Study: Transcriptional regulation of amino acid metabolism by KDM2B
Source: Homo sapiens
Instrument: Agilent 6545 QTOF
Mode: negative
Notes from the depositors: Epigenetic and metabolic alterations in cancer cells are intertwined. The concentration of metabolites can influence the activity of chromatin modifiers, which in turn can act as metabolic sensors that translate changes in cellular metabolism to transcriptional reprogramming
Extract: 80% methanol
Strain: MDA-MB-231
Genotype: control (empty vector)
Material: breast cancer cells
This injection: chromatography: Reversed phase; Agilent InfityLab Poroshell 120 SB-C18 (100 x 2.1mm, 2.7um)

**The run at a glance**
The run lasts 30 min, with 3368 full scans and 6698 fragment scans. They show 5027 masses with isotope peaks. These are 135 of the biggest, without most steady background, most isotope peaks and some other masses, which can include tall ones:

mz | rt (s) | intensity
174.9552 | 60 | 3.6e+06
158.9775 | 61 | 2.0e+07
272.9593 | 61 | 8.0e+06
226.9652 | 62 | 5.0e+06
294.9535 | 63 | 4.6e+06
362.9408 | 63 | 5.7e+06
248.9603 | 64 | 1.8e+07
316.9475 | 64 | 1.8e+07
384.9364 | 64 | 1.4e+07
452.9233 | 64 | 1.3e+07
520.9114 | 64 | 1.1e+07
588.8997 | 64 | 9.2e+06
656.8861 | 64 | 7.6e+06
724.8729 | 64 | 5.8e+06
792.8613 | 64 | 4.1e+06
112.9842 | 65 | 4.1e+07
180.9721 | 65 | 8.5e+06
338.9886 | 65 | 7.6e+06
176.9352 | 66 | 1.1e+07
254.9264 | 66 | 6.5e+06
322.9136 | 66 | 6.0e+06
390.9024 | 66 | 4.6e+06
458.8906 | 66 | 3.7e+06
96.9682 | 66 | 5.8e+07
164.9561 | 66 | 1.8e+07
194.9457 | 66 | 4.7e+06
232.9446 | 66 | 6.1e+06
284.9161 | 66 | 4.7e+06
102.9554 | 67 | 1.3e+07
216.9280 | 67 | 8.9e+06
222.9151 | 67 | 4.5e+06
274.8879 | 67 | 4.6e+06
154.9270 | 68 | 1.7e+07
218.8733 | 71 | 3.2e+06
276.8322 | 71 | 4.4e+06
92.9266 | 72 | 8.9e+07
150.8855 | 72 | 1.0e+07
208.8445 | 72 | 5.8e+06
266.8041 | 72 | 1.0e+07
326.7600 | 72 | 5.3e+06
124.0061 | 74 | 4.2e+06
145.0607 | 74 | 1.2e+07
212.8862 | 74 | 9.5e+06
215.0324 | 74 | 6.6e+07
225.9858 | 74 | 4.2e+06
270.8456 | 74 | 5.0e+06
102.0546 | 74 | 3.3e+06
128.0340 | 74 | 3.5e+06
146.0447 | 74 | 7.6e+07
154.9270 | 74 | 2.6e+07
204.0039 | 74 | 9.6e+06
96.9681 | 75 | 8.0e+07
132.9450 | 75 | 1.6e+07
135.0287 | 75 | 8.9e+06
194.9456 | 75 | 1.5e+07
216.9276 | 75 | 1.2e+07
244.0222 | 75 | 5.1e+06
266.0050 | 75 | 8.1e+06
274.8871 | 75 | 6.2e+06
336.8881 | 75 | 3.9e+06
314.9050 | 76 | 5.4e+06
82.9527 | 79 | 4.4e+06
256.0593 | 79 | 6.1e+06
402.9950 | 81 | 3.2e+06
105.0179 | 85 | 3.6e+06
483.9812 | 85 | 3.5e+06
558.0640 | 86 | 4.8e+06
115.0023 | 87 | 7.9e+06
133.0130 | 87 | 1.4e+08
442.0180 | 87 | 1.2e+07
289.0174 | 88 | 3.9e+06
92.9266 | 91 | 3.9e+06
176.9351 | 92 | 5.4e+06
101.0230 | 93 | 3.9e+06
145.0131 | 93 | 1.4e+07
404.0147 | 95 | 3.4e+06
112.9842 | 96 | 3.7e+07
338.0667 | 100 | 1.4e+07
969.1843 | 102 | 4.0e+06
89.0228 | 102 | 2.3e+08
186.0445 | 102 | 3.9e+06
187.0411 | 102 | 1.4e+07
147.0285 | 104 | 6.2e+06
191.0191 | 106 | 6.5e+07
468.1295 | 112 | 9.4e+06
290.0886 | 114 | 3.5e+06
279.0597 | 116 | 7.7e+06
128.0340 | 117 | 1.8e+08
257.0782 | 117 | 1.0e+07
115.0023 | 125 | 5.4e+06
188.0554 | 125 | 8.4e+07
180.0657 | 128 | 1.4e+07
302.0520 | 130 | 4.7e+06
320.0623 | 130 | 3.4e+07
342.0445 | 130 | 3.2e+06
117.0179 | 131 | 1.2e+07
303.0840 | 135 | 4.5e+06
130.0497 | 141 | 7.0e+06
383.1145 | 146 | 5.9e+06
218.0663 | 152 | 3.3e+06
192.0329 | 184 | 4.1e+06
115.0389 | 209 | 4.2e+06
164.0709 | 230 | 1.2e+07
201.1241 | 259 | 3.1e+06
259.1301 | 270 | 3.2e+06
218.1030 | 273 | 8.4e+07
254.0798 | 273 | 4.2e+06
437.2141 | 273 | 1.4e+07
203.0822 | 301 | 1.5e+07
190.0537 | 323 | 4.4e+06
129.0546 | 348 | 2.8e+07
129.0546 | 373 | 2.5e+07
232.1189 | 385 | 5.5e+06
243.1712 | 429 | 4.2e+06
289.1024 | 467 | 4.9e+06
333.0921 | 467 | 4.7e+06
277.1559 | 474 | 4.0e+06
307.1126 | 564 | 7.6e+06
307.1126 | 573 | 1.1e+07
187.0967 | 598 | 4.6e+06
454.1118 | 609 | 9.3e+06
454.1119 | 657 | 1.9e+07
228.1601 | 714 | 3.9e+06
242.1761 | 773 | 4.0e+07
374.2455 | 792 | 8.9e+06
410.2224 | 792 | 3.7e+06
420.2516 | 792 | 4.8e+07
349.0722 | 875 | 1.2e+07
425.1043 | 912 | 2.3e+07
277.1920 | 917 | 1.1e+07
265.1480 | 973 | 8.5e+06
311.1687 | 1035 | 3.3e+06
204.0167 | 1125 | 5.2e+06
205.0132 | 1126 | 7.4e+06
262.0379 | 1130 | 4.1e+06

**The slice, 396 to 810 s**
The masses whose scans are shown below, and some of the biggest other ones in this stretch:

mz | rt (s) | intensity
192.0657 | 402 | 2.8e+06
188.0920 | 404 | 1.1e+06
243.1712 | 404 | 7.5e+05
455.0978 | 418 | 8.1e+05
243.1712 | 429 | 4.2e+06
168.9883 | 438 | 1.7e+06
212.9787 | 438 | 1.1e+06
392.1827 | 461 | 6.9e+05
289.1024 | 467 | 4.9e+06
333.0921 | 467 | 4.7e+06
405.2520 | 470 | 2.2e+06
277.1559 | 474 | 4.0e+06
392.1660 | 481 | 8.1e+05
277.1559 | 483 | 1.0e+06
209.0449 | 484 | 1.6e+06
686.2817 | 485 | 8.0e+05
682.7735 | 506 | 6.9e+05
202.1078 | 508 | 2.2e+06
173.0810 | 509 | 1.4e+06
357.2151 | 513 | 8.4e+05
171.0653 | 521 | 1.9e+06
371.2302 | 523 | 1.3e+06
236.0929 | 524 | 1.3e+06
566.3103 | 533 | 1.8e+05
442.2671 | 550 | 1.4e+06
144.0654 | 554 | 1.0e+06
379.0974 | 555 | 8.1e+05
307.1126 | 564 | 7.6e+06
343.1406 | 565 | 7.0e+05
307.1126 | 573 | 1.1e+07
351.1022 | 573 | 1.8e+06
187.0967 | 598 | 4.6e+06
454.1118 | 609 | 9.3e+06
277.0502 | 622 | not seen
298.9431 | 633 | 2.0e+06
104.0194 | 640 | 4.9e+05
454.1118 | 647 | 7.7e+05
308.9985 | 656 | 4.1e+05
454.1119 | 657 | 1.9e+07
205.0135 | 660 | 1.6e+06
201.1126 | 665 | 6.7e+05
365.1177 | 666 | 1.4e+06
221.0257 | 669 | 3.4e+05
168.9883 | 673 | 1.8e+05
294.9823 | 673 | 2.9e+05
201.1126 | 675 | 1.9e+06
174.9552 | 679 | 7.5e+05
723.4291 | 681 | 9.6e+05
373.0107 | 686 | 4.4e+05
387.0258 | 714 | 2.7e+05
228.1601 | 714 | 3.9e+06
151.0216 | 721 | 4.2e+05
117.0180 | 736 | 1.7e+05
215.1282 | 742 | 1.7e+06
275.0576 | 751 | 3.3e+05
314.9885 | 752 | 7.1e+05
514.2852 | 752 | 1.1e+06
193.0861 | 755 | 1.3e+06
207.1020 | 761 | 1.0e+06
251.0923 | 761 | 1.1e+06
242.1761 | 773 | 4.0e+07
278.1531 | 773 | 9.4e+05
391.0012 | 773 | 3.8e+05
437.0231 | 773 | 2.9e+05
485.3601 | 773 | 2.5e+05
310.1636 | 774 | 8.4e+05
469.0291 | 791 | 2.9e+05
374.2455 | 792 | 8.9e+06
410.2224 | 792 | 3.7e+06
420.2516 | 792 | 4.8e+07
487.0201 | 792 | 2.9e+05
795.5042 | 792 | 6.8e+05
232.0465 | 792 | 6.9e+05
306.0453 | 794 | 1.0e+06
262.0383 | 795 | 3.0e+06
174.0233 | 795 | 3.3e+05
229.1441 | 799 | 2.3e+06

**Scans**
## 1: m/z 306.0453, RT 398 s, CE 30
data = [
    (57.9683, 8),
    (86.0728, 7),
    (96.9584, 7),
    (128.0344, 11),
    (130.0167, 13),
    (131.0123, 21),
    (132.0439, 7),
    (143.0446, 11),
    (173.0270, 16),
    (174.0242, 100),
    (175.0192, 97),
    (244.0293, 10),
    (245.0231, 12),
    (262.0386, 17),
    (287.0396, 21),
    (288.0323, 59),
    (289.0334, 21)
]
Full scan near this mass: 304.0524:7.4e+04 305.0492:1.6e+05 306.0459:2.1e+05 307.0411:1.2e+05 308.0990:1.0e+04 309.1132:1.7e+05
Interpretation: Neutral losses: H2O to 288.0323.

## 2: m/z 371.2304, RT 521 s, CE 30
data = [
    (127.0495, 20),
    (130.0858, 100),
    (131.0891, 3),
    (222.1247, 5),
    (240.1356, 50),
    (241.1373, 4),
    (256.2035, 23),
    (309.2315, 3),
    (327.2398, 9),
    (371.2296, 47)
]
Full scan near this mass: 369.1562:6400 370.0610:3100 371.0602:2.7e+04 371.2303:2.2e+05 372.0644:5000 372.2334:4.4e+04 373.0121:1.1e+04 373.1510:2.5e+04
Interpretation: The ion is C17H31N4O5-.
Peak assignments: 127.0495 C5H7N2O2- | 130.0858 C6H12NO2- | 240.1356 C14H16N4-• | 371.2296 C17H31N4O5- precursor

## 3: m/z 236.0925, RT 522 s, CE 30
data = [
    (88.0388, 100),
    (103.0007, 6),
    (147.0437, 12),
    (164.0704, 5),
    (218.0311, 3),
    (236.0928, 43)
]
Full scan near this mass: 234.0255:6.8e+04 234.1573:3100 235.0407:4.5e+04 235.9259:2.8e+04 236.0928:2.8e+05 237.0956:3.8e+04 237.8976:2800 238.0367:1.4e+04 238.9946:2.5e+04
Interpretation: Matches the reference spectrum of N-lactoyl-phenylalanine. Formula C12H15NO4, ion [M-H]-, structure CC(O)C(O)=NC(Cc1ccccc1)C(=O)O. (Organic acids and derivatives / Carboxylic acids and derivatives).
Peak assignments: 88.0388 C3H6NO2- | 147.0437 C9H7O2- | 164.0704 C9H10NO2- | 236.0928 C12H14NO4- precursor

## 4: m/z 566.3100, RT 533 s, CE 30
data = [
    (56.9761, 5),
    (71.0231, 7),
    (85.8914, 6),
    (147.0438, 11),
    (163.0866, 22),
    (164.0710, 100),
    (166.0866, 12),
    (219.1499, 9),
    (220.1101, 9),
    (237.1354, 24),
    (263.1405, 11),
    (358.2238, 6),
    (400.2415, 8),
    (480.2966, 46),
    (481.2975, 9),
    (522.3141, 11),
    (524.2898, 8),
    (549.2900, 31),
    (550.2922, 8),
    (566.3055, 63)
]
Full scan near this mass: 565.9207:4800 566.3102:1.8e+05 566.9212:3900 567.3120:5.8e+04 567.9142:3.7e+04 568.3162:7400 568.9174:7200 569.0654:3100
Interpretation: Ion C29H40N7O5-, likely [M-H]- of C29H41N7O5; structure open. Class: Polypeptides.
Peak assignments: 147.0438 C9H7O2- | 163.0866 C9H11N2O- | 164.0710 C9H10NO2- | 166.0866 C9H12NO2- | 237.1354 C13H19NO3-• | 263.1405 C17H17N3-• | 400.2415 C20H30N7O2- | 522.3141 C28H40N7O3- | 566.3055 C29H40N7O5- precursor
Ranked candidates for C29H41N7O5 [M-H]-: CC(C)C(NC(=O)C(CCCN=C(N)N)NC(=O)C(N)Cc1ccccc1)C(=O)NC(Cc1ccccc1)C(=O)O, p=45% | none of these, p=55%

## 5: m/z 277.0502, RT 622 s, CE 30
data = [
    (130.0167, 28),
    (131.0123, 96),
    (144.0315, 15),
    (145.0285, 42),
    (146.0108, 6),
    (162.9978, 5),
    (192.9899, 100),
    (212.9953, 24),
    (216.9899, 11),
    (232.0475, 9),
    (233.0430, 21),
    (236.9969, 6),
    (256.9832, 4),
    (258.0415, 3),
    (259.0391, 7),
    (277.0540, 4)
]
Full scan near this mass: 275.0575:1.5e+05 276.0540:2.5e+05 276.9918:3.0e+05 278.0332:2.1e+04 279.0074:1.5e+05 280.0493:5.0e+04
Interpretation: Ranked ion formulas (unconfirmed): C12H10ClN4O2-, score 0.11.

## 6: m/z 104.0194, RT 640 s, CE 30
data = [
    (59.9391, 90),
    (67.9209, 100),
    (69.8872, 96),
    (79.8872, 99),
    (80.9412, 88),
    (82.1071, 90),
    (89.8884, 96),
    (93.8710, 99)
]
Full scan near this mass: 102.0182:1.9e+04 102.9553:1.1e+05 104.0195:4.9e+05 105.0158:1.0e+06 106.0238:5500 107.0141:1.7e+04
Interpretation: Likely inorganic or metal-containing ion.

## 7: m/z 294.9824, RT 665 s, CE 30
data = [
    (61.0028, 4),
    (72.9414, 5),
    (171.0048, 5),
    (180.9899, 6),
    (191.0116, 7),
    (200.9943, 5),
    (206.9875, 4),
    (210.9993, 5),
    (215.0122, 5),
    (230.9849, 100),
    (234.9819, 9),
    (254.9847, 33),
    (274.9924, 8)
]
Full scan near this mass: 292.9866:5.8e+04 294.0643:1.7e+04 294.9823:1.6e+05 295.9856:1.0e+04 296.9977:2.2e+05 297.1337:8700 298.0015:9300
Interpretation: Likely inorganic or metal-containing ion.

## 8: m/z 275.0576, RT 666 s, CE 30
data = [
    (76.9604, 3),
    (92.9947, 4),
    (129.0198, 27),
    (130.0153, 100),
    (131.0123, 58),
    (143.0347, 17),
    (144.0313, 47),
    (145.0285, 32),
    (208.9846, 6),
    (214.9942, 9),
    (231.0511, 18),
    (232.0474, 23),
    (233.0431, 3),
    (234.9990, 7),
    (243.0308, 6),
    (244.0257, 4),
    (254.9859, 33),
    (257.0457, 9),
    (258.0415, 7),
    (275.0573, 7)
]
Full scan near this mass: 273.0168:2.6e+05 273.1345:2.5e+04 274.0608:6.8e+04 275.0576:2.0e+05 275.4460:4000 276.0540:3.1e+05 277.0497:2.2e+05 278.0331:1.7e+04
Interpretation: Probably not a sample metabolite as such: nickel adduct ion, NiC12H15N3O-.

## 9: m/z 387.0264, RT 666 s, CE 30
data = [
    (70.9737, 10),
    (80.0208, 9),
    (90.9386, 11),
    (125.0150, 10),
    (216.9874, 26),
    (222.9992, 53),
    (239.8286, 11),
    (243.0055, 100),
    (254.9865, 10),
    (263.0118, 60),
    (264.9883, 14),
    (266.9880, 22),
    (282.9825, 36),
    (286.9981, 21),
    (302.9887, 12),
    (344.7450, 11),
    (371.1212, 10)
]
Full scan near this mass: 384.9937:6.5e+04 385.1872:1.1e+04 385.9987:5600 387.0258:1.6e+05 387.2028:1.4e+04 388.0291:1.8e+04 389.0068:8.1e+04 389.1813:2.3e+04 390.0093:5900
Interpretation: Ranked ion formulas (unconfirmed): C15H10F3N2O5S-, score 0.47.

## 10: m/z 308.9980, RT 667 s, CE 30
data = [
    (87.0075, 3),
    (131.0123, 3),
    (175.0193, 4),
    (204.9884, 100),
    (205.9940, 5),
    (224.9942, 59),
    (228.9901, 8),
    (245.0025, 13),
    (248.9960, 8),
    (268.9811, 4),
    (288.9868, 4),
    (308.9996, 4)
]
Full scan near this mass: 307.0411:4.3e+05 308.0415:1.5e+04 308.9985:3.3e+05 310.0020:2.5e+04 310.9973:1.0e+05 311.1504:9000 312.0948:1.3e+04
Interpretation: Ion C7H5F7NaO4-, likely [M-H+HCOONa]- of C6H5F7O2; structure open. Another ion of the same compound would help confirm this.
Peak assignments: 224.9942 C6H3F5NaO2- | 245.0025 C5H4F7O3- | 248.9960 C7H3F6O3-

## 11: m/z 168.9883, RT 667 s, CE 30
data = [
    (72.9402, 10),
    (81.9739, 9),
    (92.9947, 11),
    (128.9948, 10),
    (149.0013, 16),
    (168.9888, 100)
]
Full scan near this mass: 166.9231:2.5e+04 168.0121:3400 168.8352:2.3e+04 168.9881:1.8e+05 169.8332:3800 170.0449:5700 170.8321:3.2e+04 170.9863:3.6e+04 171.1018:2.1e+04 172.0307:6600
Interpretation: Likely inorganic or metal-containing ion. This scan alone may not settle the call.

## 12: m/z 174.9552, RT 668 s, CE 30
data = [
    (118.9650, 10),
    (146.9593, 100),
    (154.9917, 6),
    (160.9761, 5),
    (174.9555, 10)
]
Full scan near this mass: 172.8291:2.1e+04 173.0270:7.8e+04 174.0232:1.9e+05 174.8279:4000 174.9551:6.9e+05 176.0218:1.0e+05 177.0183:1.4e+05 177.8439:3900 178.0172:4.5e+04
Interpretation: Probably not a sample metabolite as such: calcium adduct ion, CaC3H3O6-. This scan alone may not settle the call.

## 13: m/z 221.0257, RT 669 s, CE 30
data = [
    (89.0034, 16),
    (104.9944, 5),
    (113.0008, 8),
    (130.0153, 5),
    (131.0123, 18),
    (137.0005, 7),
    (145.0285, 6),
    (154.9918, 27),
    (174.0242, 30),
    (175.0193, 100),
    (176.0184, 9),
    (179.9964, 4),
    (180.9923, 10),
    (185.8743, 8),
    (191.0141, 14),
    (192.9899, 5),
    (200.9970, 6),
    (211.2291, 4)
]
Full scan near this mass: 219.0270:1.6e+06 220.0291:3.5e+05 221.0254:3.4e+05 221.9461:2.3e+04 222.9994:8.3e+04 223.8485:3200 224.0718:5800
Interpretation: Neutral losses: CH2O to 191.0141, CH2O2 to 175.0193.

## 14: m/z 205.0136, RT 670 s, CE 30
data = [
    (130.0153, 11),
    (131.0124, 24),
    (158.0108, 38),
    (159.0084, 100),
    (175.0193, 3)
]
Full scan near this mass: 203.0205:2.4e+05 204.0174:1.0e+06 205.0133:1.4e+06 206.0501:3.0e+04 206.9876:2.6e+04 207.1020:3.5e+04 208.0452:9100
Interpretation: Ion formula probably C10H5O5-. Another ion of the same compound would help confirm this.

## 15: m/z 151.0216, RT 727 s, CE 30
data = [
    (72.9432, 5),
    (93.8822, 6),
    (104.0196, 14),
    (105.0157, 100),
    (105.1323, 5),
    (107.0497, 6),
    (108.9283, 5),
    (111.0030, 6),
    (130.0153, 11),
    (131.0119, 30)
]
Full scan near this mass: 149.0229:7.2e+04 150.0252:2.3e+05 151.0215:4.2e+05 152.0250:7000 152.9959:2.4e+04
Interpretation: Neutral losses: CH2O2 to 105.0157.

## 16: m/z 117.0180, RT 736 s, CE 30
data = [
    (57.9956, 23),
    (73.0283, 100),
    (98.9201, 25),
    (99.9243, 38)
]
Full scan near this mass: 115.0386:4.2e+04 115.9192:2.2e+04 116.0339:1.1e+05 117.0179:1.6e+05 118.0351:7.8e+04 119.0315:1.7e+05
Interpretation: Ion C4H5O4-, likely [M-H]- of C4H6O4; structure open.
Peak assignments: 73.0283 C3H5O2-
Ranked candidates for C4H6O4 [M-H]-: Methylmalonic acid, CC(C(=O)O)C(=O)O, p=7% | Succinic acid, O=C(O)CCC(=O)O, p=5% | none of these, p=88%

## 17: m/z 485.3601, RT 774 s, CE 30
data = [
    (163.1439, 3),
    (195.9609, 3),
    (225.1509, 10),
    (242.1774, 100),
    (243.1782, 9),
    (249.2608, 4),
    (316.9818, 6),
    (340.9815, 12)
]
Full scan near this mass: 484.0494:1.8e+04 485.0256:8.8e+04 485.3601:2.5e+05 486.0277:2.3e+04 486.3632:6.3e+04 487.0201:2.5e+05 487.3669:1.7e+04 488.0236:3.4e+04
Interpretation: The ion is C26H49N2O6-. Class: Fatty Acyls. Another ion of the same compound would help confirm this.
Peak assignments: 242.1774 C16H22N2-•

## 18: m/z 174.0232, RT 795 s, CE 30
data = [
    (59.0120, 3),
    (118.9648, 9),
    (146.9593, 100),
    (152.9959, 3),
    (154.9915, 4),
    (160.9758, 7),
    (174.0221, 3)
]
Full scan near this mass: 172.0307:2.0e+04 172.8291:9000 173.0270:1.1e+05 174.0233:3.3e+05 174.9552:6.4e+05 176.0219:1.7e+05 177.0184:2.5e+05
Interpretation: Likely inorganic or metal-containing ion.

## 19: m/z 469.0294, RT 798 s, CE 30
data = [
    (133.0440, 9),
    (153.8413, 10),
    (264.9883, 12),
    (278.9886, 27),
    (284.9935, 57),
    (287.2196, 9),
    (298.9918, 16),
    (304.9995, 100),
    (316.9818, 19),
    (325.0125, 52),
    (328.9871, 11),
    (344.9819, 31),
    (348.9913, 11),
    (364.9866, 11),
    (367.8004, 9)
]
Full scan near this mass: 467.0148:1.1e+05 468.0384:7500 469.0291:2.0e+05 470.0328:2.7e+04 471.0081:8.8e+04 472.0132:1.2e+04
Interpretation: Ranked ion formulas (unconfirmed): C17H14N2O12P-, score 0.34.

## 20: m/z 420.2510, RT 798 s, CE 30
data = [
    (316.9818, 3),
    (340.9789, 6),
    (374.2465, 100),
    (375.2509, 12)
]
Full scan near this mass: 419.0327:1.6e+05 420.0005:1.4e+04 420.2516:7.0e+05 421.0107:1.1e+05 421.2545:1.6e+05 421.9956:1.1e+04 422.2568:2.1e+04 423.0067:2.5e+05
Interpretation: The ion is C22H34N3O5-. This scan alone may not settle the call.

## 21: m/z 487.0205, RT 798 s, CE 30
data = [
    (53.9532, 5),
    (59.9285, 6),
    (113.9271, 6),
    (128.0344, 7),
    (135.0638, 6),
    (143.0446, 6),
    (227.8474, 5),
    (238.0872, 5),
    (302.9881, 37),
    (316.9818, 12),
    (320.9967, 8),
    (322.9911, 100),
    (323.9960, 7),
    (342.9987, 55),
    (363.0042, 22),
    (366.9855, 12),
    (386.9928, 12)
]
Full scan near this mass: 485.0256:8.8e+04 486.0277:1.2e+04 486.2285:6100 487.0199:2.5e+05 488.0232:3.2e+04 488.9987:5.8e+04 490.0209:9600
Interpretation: No confident match or formula.

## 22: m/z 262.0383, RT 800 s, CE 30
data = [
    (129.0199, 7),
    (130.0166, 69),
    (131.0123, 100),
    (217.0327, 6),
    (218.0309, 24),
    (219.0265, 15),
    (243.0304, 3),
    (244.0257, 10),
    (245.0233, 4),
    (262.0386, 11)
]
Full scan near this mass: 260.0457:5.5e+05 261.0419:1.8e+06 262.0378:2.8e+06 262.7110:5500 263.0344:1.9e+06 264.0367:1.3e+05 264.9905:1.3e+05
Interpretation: Likely metal adduct ion.

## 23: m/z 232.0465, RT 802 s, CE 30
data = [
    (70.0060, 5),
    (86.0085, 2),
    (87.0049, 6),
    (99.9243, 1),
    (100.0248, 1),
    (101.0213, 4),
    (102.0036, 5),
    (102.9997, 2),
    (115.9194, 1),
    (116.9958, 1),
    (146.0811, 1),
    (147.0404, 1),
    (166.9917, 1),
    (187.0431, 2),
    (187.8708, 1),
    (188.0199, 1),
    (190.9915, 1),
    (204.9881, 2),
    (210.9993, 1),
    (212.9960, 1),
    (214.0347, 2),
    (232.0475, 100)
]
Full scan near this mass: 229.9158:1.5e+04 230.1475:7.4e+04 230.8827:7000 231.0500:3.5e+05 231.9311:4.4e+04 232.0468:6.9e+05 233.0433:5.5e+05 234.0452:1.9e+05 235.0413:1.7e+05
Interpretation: Neutral losses: H2O to 214.0347.

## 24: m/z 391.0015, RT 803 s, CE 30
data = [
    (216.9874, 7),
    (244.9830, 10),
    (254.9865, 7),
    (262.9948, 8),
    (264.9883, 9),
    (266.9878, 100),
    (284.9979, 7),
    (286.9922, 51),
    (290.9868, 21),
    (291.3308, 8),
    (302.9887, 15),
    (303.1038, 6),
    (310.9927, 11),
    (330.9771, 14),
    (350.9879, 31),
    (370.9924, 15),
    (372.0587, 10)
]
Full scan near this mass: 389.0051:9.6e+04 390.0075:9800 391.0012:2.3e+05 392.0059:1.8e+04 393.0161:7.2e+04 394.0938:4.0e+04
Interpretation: Neutral losses: HF to 370.9924, C2H4O2 to 330.9771.

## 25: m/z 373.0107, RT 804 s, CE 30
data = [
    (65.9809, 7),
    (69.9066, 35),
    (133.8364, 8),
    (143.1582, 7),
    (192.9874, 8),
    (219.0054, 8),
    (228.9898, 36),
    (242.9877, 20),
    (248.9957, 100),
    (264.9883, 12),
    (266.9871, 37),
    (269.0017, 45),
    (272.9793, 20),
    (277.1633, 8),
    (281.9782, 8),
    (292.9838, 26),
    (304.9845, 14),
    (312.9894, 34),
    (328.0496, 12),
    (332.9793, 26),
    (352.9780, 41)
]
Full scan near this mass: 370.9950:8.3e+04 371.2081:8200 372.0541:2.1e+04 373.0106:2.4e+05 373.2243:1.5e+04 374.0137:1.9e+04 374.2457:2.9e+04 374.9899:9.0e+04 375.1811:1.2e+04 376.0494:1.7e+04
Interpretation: Likely metal adduct ion.

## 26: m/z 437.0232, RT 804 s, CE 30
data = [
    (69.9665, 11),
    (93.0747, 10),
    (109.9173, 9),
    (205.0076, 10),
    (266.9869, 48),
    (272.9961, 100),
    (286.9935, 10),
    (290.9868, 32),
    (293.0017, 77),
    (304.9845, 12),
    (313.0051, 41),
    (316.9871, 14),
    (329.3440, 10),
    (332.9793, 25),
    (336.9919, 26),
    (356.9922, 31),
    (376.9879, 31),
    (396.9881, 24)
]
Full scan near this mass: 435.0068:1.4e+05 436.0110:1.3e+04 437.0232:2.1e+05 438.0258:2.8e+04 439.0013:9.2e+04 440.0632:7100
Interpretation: Ranked ion formulas (unconfirmed): C16H13N4O7S2-, score 0.14.

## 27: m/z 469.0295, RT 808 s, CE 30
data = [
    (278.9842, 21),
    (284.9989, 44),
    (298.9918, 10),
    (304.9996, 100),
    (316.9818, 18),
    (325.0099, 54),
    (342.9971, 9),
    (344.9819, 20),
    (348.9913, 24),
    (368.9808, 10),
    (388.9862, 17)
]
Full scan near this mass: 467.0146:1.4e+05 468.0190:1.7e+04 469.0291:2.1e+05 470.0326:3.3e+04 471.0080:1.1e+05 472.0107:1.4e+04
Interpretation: Ranked ion formulas (unconfirmed): C17H14N2O12P-, score 0.29.

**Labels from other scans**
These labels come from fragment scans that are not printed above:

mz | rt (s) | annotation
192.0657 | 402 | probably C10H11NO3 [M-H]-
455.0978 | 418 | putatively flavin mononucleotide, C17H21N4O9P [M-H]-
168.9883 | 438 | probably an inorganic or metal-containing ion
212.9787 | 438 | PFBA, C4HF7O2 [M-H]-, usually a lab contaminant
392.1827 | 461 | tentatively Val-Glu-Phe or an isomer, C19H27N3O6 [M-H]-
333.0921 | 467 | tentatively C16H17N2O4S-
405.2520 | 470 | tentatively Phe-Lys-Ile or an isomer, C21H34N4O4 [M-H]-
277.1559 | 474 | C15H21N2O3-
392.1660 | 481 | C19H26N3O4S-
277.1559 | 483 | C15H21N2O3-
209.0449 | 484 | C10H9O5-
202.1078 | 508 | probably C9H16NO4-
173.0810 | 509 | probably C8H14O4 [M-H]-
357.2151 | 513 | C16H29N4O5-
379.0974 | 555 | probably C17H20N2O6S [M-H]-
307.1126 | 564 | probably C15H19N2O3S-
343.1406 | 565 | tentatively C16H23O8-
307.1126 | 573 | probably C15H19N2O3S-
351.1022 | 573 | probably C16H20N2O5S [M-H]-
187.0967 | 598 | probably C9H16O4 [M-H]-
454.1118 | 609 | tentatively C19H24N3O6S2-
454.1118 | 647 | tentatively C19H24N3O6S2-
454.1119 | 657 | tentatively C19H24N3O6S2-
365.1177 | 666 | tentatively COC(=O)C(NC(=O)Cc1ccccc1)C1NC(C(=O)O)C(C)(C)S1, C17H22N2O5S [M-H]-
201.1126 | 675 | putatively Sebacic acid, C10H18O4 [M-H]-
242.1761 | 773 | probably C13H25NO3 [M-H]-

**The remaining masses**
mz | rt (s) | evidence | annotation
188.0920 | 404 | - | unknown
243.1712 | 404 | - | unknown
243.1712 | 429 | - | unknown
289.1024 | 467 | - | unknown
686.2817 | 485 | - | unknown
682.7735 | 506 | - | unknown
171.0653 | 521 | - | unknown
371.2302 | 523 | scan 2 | C17H31N4O5-
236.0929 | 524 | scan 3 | putatively N-lactoyl-phenylalanine, C12H15NO4 [M-H]-
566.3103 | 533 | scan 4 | probably C29H41N7O5 [M-H]-
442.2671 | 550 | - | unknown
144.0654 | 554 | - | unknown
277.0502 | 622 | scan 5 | unknown
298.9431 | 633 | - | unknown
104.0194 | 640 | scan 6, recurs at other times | probably an inorganic or metal-containing ion (perhaps background, or a peak's tail)
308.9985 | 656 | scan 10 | probably C6H5F7O2 [M-H+HCOONa]-
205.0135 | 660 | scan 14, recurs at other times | tentatively C10H5O5- (perhaps background, or a peak's tail)
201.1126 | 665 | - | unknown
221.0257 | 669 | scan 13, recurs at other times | unknown (perhaps background, or a peak's tail)
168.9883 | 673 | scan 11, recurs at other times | probably an inorganic or metal-containing ion (perhaps background, or a peak's tail)
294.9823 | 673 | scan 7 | probably an inorganic or metal-containing ion
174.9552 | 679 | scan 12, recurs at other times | probably a calcium adduct ion (perhaps background, or a peak's tail)
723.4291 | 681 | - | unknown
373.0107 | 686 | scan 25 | probably a metal adduct ion
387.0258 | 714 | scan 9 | unknown
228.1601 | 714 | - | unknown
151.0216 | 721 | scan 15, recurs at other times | unknown (perhaps background, or a peak's tail)
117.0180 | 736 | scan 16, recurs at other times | probably C4H6O4 [M-H]- (perhaps background, or a peak's tail)
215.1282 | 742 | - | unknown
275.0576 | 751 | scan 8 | probably a nickel adduct ion
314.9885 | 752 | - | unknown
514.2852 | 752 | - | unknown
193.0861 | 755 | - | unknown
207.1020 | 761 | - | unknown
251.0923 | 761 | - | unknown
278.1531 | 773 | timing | probably [M+Cl]- of the molecule that gives 242.1761 (C13H25NO3)
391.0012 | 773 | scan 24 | unknown
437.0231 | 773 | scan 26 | unknown
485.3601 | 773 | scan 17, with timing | probably [2M-H]- of the molecule that gives 242.1761 (C13H25NO3)
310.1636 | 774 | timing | probably [M-H+HCOONa]- of the molecule that gives 242.1761 (C13H25NO3)
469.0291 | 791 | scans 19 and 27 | unknown
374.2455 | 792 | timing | probably [M-H]- of the molecule that gives 420.2516 (C21H33N3O3)
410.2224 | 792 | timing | probably [M+Cl]- of the molecule that gives 420.2516 (C21H33N3O3)
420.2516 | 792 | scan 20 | probably C22H34N3O5-, which with 374.2455 and 410.2224 fits [M+HCOO]- of C21H33N3O3
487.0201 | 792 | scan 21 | unknown
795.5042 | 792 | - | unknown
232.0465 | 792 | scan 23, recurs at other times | unknown (perhaps background, or a peak's tail)
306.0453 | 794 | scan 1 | unknown
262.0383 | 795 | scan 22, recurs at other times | probably a metal adduct ion (perhaps background, or a peak's tail)
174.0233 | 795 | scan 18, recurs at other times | probably an inorganic or metal-containing ion (perhaps background, or a peak's tail)
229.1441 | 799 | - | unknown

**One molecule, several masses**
- At 773 s, 4 masses probably come from one molecule, C13H25NO3: 242.1761 [M-H]-, 278.1531 [M+Cl]-, 310.1636 [M-H+HCOONa]- and 485.3601 [2M-H]-.
- At 792 s, 3 masses probably come from one molecule, C21H33N3O3: 420.2516 [M+HCOO]-, 374.2455 [M-H]- and 410.2224 [M+Cl]-.